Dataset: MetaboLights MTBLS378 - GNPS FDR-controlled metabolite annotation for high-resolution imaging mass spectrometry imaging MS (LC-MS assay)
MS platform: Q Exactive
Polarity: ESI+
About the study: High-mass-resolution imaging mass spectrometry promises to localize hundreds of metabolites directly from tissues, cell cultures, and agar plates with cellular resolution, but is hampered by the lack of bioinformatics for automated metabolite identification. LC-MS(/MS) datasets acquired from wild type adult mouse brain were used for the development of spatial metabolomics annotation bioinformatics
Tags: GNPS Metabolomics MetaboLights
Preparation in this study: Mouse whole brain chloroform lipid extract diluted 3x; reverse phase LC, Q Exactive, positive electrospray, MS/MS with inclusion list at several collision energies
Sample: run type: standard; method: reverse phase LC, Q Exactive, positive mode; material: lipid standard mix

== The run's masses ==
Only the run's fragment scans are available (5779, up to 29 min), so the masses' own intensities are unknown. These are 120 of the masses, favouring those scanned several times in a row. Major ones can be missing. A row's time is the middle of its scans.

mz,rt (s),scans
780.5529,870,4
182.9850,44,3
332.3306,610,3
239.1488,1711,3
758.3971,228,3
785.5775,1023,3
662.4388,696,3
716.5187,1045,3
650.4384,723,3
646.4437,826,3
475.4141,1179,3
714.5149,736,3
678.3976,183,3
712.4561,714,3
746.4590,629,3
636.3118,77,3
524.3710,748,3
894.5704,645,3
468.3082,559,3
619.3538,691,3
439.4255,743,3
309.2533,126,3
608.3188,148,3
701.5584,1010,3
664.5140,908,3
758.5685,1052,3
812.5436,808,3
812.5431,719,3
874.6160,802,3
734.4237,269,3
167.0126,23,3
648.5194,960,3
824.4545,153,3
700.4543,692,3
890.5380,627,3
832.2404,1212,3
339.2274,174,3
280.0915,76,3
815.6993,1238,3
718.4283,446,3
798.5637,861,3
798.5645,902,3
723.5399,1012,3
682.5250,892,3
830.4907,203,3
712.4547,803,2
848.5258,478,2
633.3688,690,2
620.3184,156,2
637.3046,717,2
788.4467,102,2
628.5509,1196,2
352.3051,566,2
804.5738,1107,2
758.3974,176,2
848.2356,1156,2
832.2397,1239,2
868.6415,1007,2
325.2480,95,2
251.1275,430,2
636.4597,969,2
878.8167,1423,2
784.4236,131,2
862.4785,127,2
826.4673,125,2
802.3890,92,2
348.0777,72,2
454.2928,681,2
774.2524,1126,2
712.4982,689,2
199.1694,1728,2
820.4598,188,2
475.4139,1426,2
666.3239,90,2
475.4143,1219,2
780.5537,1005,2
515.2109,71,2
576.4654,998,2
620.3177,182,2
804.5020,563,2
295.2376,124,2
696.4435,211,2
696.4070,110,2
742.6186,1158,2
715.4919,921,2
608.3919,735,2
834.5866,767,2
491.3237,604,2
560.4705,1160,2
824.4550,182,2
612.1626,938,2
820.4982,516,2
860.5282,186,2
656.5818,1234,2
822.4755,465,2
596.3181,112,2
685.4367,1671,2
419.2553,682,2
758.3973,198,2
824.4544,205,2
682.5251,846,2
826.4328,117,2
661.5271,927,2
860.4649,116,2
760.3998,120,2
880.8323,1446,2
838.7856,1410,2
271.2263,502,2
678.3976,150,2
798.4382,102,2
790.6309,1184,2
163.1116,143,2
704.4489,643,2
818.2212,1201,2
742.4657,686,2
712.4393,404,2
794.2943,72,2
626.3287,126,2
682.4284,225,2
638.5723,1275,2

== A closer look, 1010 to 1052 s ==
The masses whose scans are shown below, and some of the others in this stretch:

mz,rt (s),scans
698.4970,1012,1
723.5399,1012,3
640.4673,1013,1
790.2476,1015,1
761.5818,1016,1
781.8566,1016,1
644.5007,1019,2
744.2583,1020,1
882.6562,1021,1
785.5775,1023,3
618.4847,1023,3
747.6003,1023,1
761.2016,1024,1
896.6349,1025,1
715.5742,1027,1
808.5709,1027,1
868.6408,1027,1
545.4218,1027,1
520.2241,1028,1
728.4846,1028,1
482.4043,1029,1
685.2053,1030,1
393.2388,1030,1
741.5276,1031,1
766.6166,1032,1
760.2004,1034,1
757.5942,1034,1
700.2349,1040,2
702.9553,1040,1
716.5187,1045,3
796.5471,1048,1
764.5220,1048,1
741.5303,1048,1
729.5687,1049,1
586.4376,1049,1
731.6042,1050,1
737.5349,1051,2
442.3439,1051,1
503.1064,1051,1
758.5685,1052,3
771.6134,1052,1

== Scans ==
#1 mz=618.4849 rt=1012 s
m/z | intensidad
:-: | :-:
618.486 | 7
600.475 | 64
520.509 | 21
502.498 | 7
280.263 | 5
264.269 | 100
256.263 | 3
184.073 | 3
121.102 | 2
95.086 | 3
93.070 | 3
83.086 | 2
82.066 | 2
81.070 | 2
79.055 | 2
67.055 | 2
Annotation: Likely the lipid CerP 34:1;O2 (C34H68NO6P, [M+H]+).
Fragment ions: 618.486 = precursor; 600.475 = C34H67NO5P+ loss of H2O; 520.509 = C34H66NO2+ loss of H3PO4; 264.269 = C18H34N+

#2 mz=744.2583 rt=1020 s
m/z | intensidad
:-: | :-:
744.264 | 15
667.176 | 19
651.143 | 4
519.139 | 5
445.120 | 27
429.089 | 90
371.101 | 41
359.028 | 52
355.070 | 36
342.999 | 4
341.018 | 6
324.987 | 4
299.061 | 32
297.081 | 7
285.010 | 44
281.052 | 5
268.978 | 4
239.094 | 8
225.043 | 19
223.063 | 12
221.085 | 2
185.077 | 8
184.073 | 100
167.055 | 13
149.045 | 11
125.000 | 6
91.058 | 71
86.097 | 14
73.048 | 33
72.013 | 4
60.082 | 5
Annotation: Likely siloxane background ion.

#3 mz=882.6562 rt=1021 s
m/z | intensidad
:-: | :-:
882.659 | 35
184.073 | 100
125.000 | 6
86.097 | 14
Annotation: Likely the lipid PC 42:4;O (C50H92NO9P, [M+H]+).
Fragment ions: 882.659 = precursor; 86.097 = C5H12N+

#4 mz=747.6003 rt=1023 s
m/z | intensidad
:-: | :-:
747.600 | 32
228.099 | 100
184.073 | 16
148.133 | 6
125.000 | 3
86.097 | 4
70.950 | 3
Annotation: Tentative composition C41H84N2O7P+.

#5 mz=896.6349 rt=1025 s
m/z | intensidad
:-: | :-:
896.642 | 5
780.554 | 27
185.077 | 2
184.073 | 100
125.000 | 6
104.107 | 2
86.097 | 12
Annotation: Tentatively CCCCCc1oc(CCCCCCCCCCCCC(=O)OC(COC(=O)CCCCCCCC=CCC2OC2CCCCC)COP(=O)([O-])OCC[N+](C)(C)C)c(C)c1C or a related isomer (C50H90NO10P, [M+H]+). Likely class: Glycerophospholipids.
Fragment ions: 896.642 = precursor; 86.097 = C5H12N+

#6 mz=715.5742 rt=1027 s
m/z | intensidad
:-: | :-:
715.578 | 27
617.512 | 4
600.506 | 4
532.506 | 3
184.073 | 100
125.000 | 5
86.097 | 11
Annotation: Lipid: SM 35:2;O2 (C40H79N2O6P, [M+H]+).
Fragment ions: 715.578 = precursor; 86.097 = C5H12N+

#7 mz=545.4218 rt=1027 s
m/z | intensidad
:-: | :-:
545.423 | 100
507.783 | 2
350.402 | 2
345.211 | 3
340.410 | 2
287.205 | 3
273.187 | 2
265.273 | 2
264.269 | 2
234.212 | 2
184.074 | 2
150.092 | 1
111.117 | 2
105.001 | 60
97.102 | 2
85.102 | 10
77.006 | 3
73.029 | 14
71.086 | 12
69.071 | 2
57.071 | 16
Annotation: Likely formula C31H60O5S ([M+H]+, ion C31H61O5S+). Likely class: Carboxylic acids and derivatives.
Fragment ions: 545.423 = precursor; 345.211 = C18H33O4S+; 287.205 = C16H31O2S+; 273.187 = C18H25O2+; 105.001 = C3H5O2S+; 85.102 = C6H13+; 77.006 = C2H5OS+; 73.029 = C3H5O2+; 71.086 = C5H11+; 57.071 = C4H9+

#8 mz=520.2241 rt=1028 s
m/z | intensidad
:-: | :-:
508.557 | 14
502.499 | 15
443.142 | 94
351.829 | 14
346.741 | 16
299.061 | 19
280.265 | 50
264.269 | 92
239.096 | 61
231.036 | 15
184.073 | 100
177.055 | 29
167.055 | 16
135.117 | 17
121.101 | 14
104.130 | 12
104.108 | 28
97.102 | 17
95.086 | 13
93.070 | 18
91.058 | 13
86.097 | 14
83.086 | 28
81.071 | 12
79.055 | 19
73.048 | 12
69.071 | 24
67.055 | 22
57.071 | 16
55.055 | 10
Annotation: Small ions: 135.117 C10H15+, 121.101 C9H13+, 104.108 C5H14NO+, 97.102 C7H13+, 95.086 C7H11+, 93.070 C7H9+, 86.097 C5H12N+, 83.086 C6H11+, 81.071 C6H9+, 79.055 C6H7+, 69.071 C5H9+, 67.055 C5H7+, 57.071 C4H9+.

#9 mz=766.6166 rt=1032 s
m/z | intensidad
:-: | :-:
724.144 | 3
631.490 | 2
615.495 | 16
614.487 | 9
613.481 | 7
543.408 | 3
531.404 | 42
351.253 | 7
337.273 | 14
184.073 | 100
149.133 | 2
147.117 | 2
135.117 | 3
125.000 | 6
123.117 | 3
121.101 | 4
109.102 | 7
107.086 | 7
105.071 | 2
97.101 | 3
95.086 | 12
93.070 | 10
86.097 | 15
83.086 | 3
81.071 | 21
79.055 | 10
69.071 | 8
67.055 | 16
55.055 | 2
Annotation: Small ions: 109.102 C8H13+, 107.086 C8H11+, 95.086 C7H11+, 93.070 C7H9+, 86.097 C5H12N+, 81.071 C6H9+, 79.055 C6H7+, 69.071 C5H9+, 67.055 C5H7+.

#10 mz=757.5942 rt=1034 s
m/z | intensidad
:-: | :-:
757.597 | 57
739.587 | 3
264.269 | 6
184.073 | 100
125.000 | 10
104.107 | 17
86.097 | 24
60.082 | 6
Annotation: Small ions: 104.107 C5H14NO+, 86.097 C5H12N+, 60.082 C3H10N+.

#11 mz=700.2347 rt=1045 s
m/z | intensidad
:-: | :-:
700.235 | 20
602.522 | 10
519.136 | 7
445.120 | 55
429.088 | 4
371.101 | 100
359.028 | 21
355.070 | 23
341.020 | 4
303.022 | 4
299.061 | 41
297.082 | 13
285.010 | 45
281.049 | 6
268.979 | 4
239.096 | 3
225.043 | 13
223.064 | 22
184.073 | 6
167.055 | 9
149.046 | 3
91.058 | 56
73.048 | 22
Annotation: Likely siloxane background ion.

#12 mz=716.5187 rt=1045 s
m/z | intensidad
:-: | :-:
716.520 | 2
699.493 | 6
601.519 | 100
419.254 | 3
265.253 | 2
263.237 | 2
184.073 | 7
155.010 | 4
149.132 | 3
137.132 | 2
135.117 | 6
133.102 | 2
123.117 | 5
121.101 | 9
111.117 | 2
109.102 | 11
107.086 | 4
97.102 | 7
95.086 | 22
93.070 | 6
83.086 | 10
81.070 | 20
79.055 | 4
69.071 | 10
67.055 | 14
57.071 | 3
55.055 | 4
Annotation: Ion formula C39H75NO8P+; adduct and structure open.

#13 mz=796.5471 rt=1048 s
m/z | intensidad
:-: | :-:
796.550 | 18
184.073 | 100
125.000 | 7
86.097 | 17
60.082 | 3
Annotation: Likely formula C44H78NO9P ([M+H]+, ion C44H79NO9P+). Likely class: Glycerophospholipids.
Fragment ions: 796.550 = precursor; 86.097 = C5H12N+

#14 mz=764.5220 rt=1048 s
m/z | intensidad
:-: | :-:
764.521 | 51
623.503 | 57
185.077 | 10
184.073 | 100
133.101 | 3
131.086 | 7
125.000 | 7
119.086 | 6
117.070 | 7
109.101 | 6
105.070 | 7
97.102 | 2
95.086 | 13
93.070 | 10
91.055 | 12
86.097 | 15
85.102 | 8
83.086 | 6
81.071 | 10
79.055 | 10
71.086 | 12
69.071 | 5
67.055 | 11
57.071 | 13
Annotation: Ion formula C43H75NO8P+; adduct and structure open. Likely class: Glycerophospholipids.
Fragment ions: 764.521 = precursor; 131.086 = C10H11+; 119.086 = C9H11+; 117.070 = C9H9+; 109.101 = C8H13+; 105.070 = C8H9+; 95.086 = C7H11+; 93.070 = C7H9+; 91.055 = C7H7+; 86.097 = C5H12N+; 85.102 = C6H13+; 83.086 = C6H11+; 81.071 = C6H9+; 79.055 = C6H7+; 71.086 = C5H11+; 69.071 = C5H9+; 67.055 = C5H7+; 57.071 = C4H9+

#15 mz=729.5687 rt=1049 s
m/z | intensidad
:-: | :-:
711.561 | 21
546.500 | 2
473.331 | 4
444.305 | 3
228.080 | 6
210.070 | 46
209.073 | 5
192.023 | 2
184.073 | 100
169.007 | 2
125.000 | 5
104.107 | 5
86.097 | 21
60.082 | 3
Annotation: Neutral losses: H2O to 711.561. Small ions: 104.107 C5H14NO+, 86.097 C5H12N+.

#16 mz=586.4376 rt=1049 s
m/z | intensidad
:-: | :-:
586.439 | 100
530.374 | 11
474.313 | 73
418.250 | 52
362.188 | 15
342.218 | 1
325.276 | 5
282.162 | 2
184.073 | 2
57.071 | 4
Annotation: Likely formula C36H60NO3P ([M+H]+, ion C36H61NO3P+).

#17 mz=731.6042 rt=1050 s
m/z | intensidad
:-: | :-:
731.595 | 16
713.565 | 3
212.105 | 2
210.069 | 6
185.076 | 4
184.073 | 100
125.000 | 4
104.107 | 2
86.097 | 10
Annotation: SM 36:1;O2, C41H83N2O6P, [M+H]+; sphingomyelin by its class-specific fragments.
Fragment ions: 86.097 = C5H12N+

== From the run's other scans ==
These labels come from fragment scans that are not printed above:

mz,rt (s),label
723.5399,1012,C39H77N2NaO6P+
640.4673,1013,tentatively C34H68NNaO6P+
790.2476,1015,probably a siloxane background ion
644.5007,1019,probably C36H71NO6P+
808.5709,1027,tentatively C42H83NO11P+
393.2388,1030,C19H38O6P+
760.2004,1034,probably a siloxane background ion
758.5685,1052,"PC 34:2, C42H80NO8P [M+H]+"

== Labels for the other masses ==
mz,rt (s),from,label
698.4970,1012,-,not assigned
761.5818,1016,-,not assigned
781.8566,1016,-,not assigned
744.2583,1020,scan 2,probably a siloxane background ion
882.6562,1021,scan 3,"likely PC 42:4;O, C50H92NO9P [M+H]+"
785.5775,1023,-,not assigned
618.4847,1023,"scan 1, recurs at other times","likely CerP 34:1;O2, C34H68NO6P [M+H]+ (perhaps background, or a peak's tail)"
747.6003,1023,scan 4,tentatively C41H84N2O7P+
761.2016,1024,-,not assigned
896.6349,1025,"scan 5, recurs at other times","tentatively CCCCCc1oc(CCCCCCCCCCCCC(=O)OC(COC(=O)CCCCCCCC=CCC2OC2CCCCC)COP(=O)([O-])OCC[N+](C)(C)C)c(C)c1C or an isomer, C50H90NO10P [M+H]+ (perhaps background, or a peak's tail)"
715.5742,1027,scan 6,"SM 35:2;O2, C40H79N2O6P [M+H]+"
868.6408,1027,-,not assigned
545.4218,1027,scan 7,probably C31H60O5S [M+H]+
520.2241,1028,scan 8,not assigned
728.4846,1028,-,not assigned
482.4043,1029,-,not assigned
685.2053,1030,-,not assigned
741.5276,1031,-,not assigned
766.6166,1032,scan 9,not assigned
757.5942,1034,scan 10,not assigned
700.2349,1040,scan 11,probably a siloxane background ion
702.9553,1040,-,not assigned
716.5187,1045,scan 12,probably C39H75NO8P+
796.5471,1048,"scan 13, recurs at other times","probably C44H78NO9P [M+H]+ (perhaps background, or a peak's tail)"
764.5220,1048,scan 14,C43H75NO8P+
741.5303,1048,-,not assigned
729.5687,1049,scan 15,not assigned
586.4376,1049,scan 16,probably C36H60NO3P [M+H]+
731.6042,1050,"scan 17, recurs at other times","SM 36:1;O2, C41H83N2O6P [M+H]+ (perhaps background, or a peak's tail)"
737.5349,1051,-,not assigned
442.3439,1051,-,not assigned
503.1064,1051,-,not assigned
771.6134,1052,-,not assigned